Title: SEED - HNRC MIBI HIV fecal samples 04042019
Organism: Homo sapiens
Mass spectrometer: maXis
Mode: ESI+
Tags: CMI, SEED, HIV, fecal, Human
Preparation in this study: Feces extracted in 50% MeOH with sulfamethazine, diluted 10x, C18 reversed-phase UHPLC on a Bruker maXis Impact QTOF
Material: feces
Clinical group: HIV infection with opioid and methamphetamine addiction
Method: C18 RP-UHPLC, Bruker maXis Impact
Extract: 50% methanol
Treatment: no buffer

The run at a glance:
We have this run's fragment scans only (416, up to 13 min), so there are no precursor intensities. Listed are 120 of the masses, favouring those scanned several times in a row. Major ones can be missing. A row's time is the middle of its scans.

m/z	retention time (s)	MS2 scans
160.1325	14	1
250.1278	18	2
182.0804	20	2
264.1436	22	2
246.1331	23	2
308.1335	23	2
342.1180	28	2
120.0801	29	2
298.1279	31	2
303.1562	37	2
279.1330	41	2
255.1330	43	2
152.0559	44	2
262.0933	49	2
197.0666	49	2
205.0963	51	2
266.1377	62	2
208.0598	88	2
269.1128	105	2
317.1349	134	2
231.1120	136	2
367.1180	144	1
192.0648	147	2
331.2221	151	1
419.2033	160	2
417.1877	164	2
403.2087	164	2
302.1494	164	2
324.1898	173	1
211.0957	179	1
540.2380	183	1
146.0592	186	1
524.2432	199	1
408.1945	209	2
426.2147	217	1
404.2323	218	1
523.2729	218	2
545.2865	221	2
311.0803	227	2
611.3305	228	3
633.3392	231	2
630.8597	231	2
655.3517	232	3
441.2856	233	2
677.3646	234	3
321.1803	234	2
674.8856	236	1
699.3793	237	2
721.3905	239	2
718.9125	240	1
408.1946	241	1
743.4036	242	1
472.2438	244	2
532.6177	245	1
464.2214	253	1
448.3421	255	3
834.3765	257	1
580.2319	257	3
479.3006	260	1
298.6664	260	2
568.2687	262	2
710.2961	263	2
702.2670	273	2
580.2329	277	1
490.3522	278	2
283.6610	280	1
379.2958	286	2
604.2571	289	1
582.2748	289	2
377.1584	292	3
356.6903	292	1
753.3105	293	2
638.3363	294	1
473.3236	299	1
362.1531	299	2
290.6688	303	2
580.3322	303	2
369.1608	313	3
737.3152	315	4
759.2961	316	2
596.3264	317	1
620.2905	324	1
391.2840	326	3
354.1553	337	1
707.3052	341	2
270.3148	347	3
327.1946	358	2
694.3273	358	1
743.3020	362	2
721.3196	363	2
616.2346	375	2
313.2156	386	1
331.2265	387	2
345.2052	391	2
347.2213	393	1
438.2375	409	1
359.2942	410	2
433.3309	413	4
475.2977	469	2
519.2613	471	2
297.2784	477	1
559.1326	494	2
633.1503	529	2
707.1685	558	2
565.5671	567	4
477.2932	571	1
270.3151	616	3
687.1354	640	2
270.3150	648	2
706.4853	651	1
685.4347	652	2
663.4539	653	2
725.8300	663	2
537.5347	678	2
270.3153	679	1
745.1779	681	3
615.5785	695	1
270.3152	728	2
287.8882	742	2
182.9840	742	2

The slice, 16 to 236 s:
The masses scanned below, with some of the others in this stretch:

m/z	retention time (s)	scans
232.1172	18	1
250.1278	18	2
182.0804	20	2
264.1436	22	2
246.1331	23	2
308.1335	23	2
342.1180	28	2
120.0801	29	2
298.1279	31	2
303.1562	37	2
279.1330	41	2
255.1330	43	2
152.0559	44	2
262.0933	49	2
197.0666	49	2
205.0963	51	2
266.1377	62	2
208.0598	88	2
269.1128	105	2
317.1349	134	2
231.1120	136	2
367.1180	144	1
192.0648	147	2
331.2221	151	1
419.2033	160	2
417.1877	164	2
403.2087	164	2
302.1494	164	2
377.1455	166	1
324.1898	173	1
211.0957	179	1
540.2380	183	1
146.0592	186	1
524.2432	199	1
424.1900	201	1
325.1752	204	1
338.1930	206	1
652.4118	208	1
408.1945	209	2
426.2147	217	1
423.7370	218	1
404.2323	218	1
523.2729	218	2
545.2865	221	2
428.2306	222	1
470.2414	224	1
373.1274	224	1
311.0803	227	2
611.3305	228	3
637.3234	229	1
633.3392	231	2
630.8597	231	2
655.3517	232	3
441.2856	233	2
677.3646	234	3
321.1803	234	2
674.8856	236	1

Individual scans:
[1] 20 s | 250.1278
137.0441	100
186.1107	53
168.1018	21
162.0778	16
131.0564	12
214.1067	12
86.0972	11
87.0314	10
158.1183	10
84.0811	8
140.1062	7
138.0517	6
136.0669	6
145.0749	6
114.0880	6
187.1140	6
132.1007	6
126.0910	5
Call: Tentative composition C10H20NO6+.
Peak formulas, by exact mass:
214.1067 = C10H16NO4+ (loss of 2 H2O)
186.1107 = C9H16NO3+ (loss of CH2O2 + H2O)
168.1018 = C9H14NO2+
140.1062 = C8H14NO+
137.0441 = C4H9O5+
132.1007 = C6H14NO2+
126.0910 = C7H12NO+
84.0811 = C5H10N+
Candidates for C10H19NO6 [M+H]+, with the chance of each:
41% CC(C)C(NCC(=O)C(O)C(O)CO)C(=O)O
59% none of these

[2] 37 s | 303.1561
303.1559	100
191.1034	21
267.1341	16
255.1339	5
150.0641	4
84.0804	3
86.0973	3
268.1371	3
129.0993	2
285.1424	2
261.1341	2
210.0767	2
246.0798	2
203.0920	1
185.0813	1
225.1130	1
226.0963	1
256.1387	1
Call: Ion C14H19N6O2+, likely [M+H]+ of C14H18N6O2; structure open.
Peak formulas, by exact mass:
303.1559 = C14H19N6O2+ precursor
285.1424 = C14H17N6O+ (loss of H2O)
267.1341 = C14H15N6+ (loss of 2 H2O)
261.1341 = C13H17N4O2+ (loss of CH2N2)
255.1339 = C13H15N6+ (loss of CH4O2)
226.0963 = C13H12N3O+ (loss of CH7N3O)
225.1130 = C13H13N4+ (loss of CH6N2O2)
210.0767 = C11H8N5+
203.0920 = C10H11N4O+
191.1034 = C8H11N6+
185.0813 = C10H9N4+
84.0804 = C5H10N+
Candidates for C14H18N6O2 [M+H]+, with the chance of each:
31% Nc1nc(NC2CC2)c2ncn(C=C3CC3(CO)CO)c2n1
5% C=CCNc1nc(N)nc2c1ncn2C=C1CC1(CO)CO
64% none of these

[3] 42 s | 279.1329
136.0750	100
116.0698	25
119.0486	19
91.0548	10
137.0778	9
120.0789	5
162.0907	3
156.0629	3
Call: [M+H]+ of C14H18N2O4; probably tyrosyl-proline, NC(Cc1ccc(O)cc1)C(=O)N1CCCC1C(=O)O or a near isomer. Class: Carboxylic acids and derivatives.
Peak formulas, by exact mass:
136.0750 = C8H10NO+
120.0789 = C8H10N+
119.0486 = C8H7O+
116.0698 = C5H10NO2+
91.0548 = C7H7+

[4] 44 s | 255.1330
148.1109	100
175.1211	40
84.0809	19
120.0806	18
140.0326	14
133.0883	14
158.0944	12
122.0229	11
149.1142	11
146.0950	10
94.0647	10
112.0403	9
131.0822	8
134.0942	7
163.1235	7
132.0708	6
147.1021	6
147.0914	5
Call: Ion C12H19N2O4+, likely [M+H]+ of C12H18N2O4; structure open.
Peak formulas, by exact mass:
175.1211 = C11H15N2+ (loss of CH4O4)
158.0944 = C11H12N+
148.1109 = C10H14N+
147.0914 = C9H11N2+
146.0950 = C10H12N+
140.0326 = C6H6NO3+
133.0883 = C9H11N+•
122.0229 = C6H4NO2+
120.0806 = C8H10N+
94.0647 = C6H8N+
84.0809 = C5H10N+

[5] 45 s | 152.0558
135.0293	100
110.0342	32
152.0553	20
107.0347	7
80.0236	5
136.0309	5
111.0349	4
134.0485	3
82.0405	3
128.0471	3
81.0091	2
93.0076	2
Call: Ion formula C5H6N5O+; adduct and structure open. Class: Imidazopyrimidines.
Peak formulas, by exact mass:
152.0553 = C5H6N5O+ precursor
135.0293 = C5H3N4O+ (loss of NH3)
110.0342 = C4H4N3O+ (loss of CH2N2)
107.0347 = C4H3N4+ (loss of CH3NO)
80.0236 = C3H2N3+ (loss of C2H4N2O)

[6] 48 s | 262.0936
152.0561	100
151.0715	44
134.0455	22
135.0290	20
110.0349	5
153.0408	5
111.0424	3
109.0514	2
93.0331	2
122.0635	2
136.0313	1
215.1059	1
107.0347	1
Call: Ion C11H12N5O3+, likely [M+H]+ of C11H11N5O3; structure open.
Peak formulas, by exact mass:
153.0408 = C5H5N4O2+
152.0561 = C5H6N5O+
135.0290 = C5H3N4O+
134.0455 = C5H4N5+
110.0349 = C4H4N3O+

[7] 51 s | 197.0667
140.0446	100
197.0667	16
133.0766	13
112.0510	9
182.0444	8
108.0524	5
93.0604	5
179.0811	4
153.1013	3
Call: Tentatively 1,7-dimethyluric acid, Cn1c(=O)[nH]c2[nH]c(=O)n(C)c2c1=O (C7H8N4O3, [M+H]+). Class: Imidazopyrimidines.
Peak formulas, by exact mass:
197.0667 = C7H9N4O3+ precursor
140.0446 = C5H6N3O2+ (loss of C2H3NO)
Candidates for C7H8N4O3 [M+H]+, with the chance of each:
57% 1,7-dimethyluric acid, Cn1c(=O)[nH]c2[nH]c(=O)n(C)c2c1=O
3% 6,8-dihydroxy-3,7-dimethylpurin-2-one, Cn1c(=O)[nH]c(=O)c2c1[nH]c(=O)n2C
40% none of these

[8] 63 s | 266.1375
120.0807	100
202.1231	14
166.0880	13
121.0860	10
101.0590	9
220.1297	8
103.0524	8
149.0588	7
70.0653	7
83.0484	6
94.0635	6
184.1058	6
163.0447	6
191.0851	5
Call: Ion formula C14H20NO4+; adduct and structure open.
Peak formulas, by exact mass:
149.0588 = C9H9O2+
120.0807 = C8H10N+
101.0590 = C5H9O2+
94.0635 = C6H8N+
83.0484 = C5H7O+
70.0653 = C4H8N+

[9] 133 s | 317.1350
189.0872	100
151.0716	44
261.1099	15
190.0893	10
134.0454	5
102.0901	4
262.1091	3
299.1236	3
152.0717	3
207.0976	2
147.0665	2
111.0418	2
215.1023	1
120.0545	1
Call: Formula: undetermined. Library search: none.

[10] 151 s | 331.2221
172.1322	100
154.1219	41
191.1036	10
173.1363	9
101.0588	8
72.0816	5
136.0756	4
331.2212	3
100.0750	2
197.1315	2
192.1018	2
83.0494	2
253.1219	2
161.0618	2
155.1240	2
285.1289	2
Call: Ion C16H31N2O5+, likely [M+H]+ of C16H30N2O5; structure open.
Peak formulas, by exact mass:
331.2212 = C16H31N2O5+ precursor
172.1322 = C9H18NO2+
154.1219 = C9H16NO+
136.0756 = C8H10NO+
101.0588 = C5H9O2+

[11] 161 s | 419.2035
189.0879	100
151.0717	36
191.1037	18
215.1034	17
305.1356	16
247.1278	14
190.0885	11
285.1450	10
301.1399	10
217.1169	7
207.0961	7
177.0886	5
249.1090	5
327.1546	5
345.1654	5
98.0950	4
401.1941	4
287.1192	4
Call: Formula: undetermined. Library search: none.

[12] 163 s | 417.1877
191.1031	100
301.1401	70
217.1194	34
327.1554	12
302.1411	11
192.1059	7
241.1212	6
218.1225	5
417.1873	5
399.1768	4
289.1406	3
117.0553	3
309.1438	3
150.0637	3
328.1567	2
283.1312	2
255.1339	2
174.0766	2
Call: Formula: undetermined. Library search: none.

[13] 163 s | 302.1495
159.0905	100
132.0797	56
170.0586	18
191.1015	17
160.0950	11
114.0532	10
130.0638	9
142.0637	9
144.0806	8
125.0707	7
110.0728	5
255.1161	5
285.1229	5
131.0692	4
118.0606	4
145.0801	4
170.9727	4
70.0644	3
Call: [M+H]+ of C16H19N3O3; probably trp-pro, NC(Cc1c[nH]c2ccccc12)C(=O)N1CCCC1C(=O)O or a near isomer. Class: Carboxylic acids and derivatives.
Peak formulas, by exact mass:
285.1229 = C16H17N2O3+ (loss of NH3)
170.0586 = C11H8NO+
159.0905 = C10H11N2+
144.0806 = C10H10N+
142.0637 = C10H8N+
132.0797 = C9H10N+
130.0638 = C9H8N+
125.0707 = C6H9N2O+
118.0606 = C3H8N3O2+
114.0532 = C5H8NO2+

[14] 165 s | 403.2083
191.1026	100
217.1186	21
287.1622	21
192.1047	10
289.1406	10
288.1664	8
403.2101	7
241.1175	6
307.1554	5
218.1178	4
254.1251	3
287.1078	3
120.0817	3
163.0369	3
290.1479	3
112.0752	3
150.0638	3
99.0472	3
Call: Ion C19H27N6O4+, likely [M+H]+ of C19H26N6O4; structure open.
Peak formulas, by exact mass:
403.2101 = C19H27N6O4+ precursor
307.1554 = C18H19N4O+

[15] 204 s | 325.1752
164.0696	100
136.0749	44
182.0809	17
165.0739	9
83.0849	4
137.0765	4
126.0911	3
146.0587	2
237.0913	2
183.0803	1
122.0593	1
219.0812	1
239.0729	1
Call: Tentative composition C16H25N2O5+. This ion alone may not settle the call.
Peak formulas, by exact mass:
182.0809 = C9H12NO3+
164.0696 = C9H10NO2+
136.0749 = C8H10NO+
83.0849 = C6H11+

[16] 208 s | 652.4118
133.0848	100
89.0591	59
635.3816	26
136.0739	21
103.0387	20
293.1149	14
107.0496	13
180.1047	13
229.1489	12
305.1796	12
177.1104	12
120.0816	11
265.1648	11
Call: Ion formula C28H62NO15+; adduct and structure open.
Peak formulas, by exact mass:
635.3816 = C28H59O15+ (loss of NH3)
293.1149 = C19H17O3+
265.1648 = C12H25O6+
177.1104 = C8H17O4+
133.0848 = C6H13O3+
107.0496 = C7H7O+
103.0387 = C4H7O3+
89.0591 = C4H9O2+

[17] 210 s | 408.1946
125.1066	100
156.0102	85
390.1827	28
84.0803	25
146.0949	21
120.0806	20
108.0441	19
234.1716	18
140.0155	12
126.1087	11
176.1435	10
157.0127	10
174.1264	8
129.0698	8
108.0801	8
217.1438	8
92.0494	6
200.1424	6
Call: Tentatively CC(C)(O)CN(CC(O)C(N)Cc1ccccc1)S(=O)(=O)c1ccc(N)cc1 (C20H29N3O4S, [M+H]+). Class: Benzene and substituted derivatives.
Peak formulas, by exact mass:
390.1827 = C20H28N3O3S+ (loss of H2O)
234.1716 = C14H22N2O+•
217.1438 = C11H21O4+
200.1424 = C14H18N+
176.1435 = C12H18N+
174.1264 = C12H16N+
156.0102 = C6H6NO2S+
146.0949 = C10H12N+
140.0155 = C6H6NOS+
129.0698 = C10H9+
125.1066 = C7H13N2+
120.0806 = C8H10N+
108.0801 = C7H10N+
108.0441 = C6H6NO+
92.0494 = C6H6N+
84.0803 = C5H10N+
Candidates for C20H29N3O4S [M+H]+, with the chance of each:
54% CC(C)(O)CN(CC(O)C(N)Cc1ccccc1)S(=O)(=O)c1ccc(N)cc1
46% none of these

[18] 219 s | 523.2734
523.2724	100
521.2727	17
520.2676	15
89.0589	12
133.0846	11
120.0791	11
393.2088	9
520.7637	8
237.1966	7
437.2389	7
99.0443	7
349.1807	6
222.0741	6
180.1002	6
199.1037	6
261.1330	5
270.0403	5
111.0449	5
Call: Small ions: 99.0443 C5H7O2+, 89.0589 C4H9O2+. Possible markers: 89.0589 (polyethylene glycol unit). Formula: undetermined. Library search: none.

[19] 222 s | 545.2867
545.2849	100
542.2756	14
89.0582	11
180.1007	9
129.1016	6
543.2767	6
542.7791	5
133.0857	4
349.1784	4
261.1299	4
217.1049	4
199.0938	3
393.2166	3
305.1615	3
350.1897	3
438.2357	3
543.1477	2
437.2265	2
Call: Small ions: 89.0582 C4H9O2+. Possible markers: 89.0582 (polyethylene glycol unit). Formula: undetermined. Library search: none.

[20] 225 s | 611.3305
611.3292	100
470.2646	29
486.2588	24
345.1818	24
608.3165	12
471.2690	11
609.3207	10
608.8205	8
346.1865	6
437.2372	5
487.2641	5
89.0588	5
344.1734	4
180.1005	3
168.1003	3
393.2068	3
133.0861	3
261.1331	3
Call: Small ions: 89.0588 C4H9O2+. Possible markers: 89.0588 (polyethylene glycol unit). Formula: undetermined. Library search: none.

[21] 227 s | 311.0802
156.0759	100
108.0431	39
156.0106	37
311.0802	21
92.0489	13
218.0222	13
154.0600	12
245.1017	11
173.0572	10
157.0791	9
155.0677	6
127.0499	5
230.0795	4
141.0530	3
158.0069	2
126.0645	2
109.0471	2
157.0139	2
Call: Likely Sulfadimethoxine, COc1cc(NS(=O)(=O)c2ccc(N)cc2)nc(OC)n1 (C12H14N4O4S, [M+H]+). Class: Benzene and substituted derivatives.
Peak formulas, by exact mass:
311.0802 = C12H15N4O4S+ precursor
245.1017 = C12H13N4O2+ (loss of H2O2S)
218.0222 = C6H8N3O4S+ (loss of C6H7N)
173.0572 = C9H7N3O+•
156.0759 = C6H10N3O2+
156.0106 = C6H6NO2S+
154.0600 = C6H8N3O2+
127.0499 = C5H7N2O2+
108.0431 = C6H6NO+
92.0489 = C6H6N+
Candidates for C12H14N4O4S [M+H]+, with the chance of each:
79% Sulfadimethoxine, COc1cc(NS(=O)(=O)c2ccc(N)cc2)nc(OC)n1
9% sulphamoprine, COc1cc(OC)nc(NS(=O)(=O)c2ccc(N)cc2)n1
5% Sulfadoxine, COc1ncnc(NS(=O)(=O)c2ccc(N)cc2)c1OC
7% none of these

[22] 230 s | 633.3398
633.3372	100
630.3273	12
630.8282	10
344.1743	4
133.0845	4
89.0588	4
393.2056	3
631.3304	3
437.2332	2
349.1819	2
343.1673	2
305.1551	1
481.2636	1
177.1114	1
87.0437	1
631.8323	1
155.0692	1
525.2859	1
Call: Small ions: 89.0588 C4H9O2+, 87.0437 C4H7O2+. Possible markers: 89.0588 (polyethylene glycol unit). Formula: undetermined. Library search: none.

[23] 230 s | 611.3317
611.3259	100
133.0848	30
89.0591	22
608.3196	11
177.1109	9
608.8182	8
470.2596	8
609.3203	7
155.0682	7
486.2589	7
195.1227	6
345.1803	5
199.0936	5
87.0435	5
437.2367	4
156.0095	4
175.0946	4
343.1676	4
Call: Small ions: 89.0591 C4H9O2+, 87.0435 C4H7O2+. Possible markers: 89.0591 (polyethylene glycol unit). Formula: undetermined. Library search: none.

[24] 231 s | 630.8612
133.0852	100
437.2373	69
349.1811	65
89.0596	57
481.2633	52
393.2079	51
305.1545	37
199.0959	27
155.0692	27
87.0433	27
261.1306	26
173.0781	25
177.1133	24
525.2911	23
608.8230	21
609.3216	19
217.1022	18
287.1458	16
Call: Small ions: 89.0596 C4H9O2+, 87.0433 C4H7O2+. Possible markers: 89.0596 (polyethylene glycol unit). Formula: undetermined. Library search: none.

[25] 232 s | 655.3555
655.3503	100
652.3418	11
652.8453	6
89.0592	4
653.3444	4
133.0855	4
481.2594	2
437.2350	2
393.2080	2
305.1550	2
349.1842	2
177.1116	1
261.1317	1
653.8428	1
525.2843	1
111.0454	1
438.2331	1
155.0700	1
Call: Tentative composition C30H55O15+. A better scan would help confirm this.

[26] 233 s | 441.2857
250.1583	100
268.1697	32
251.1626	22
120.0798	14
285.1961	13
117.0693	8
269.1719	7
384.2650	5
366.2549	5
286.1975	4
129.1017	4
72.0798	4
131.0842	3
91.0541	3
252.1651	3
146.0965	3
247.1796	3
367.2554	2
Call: Ion C25H37N4O3+, likely [M+H]+ of C25H36N4O3; structure open.
Peak formulas, by exact mass:
384.2650 = C23H34N3O2+ (loss of C2H3NO)
285.1961 = C18H25N2O+
268.1697 = C18H22NO+
250.1583 = C18H20N+
120.0798 = C8H10N+
117.0693 = C9H9+
Candidates for C25H36N4O3 [M+H]+, with the chance of each:
17% CNC(=O)NC(C(=O)NC(Cc1ccccc1)CC(O)C(N)Cc1ccccc1)C(C)C (in silico)
83% none of these

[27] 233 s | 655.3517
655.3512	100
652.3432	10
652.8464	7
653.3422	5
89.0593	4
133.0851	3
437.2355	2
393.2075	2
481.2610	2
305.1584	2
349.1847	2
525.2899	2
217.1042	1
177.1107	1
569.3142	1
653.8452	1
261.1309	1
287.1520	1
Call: Tentative composition C30H55O15+. A better scan would help confirm this.

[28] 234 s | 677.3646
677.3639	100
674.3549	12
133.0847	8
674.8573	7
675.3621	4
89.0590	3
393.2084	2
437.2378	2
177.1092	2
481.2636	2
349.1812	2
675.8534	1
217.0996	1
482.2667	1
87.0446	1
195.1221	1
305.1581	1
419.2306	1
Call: Small ions: 89.0590 C4H9O2+, 87.0446 C4H7O2+. Possible markers: 89.0590 (polyethylene glycol unit). Formula: undetermined. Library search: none.

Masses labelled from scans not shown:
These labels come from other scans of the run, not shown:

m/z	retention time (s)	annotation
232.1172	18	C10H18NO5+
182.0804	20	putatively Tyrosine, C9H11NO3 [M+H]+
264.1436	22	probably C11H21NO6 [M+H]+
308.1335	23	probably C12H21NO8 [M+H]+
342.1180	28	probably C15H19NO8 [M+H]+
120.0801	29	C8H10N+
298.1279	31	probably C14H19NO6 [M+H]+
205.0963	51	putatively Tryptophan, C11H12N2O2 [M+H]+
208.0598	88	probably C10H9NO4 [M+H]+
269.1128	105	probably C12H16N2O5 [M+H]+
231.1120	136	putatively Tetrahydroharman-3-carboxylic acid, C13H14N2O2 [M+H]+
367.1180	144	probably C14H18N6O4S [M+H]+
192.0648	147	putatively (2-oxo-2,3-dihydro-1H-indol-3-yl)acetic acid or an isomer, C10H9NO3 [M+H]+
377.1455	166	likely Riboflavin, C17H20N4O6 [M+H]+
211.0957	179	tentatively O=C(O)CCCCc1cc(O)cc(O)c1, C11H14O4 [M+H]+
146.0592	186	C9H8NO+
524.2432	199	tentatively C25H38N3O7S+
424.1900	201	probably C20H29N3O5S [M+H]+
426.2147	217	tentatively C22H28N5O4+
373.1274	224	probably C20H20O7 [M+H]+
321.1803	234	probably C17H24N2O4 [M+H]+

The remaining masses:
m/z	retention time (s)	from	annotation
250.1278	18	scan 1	tentatively C10H20NO6+
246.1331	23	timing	probably [M+H-H2O]+ of the molecule that gives 264.1436 (C11H21NO6)
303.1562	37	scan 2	probably C14H18N6O2 [M+H]+
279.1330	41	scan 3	likely tyrosyl-proline or an isomer, C14H18N2O4 [M+H]+
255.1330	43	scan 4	probably C12H18N2O4 [M+H]+
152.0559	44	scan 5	C5H6N5O+
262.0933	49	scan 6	probably C11H11N5O3 [M+H]+
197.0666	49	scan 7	tentatively 1,7-dimethyluric acid, C7H8N4O3 [M+H]+
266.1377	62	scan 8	C14H20NO4+
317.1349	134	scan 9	unknown
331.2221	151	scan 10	probably C16H30N2O5 [M+H]+
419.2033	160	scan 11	unknown
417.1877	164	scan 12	unknown
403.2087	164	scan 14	probably C19H26N6O4 [M+H]+
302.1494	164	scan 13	likely trp-pro or an isomer, C16H19N3O3 [M+H]+
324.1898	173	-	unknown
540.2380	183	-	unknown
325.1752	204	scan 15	tentatively C16H25N2O5+
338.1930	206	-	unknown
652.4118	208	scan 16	C28H62NO15+
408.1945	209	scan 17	tentatively CC(C)(O)CN(CC(O)C(N)Cc1ccccc1)S(=O)(=O)c1ccc(N)cc1, C20H29N3O4S [M+H]+
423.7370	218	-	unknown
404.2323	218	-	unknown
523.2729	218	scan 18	unknown
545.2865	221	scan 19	unknown
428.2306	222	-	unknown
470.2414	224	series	likely an ethoxylated polymer, in a series with steps of C2H4O
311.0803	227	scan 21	likely Sulfadimethoxine, C12H14N4O4S [M+H]+, often an added standard
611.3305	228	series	likely an ethoxylated polymer, in a series with steps of C2H4O
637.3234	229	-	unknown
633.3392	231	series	likely an ethoxylated polymer, in a series with steps of C2H4O
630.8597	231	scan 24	unknown
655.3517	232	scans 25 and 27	tentatively C30H55O15+, in a PEG-type series, so probably a contaminant
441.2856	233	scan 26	probably C25H36N4O3 [M+H]+
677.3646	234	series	likely an ethoxylated polymer, in a series with steps of C2H4O
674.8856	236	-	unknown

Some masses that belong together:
- At 22 s, 2 masses probably come from one molecule, C11H21NO6: 264.1436 [M+H]+ and 246.1331 [M+H-H2O]+.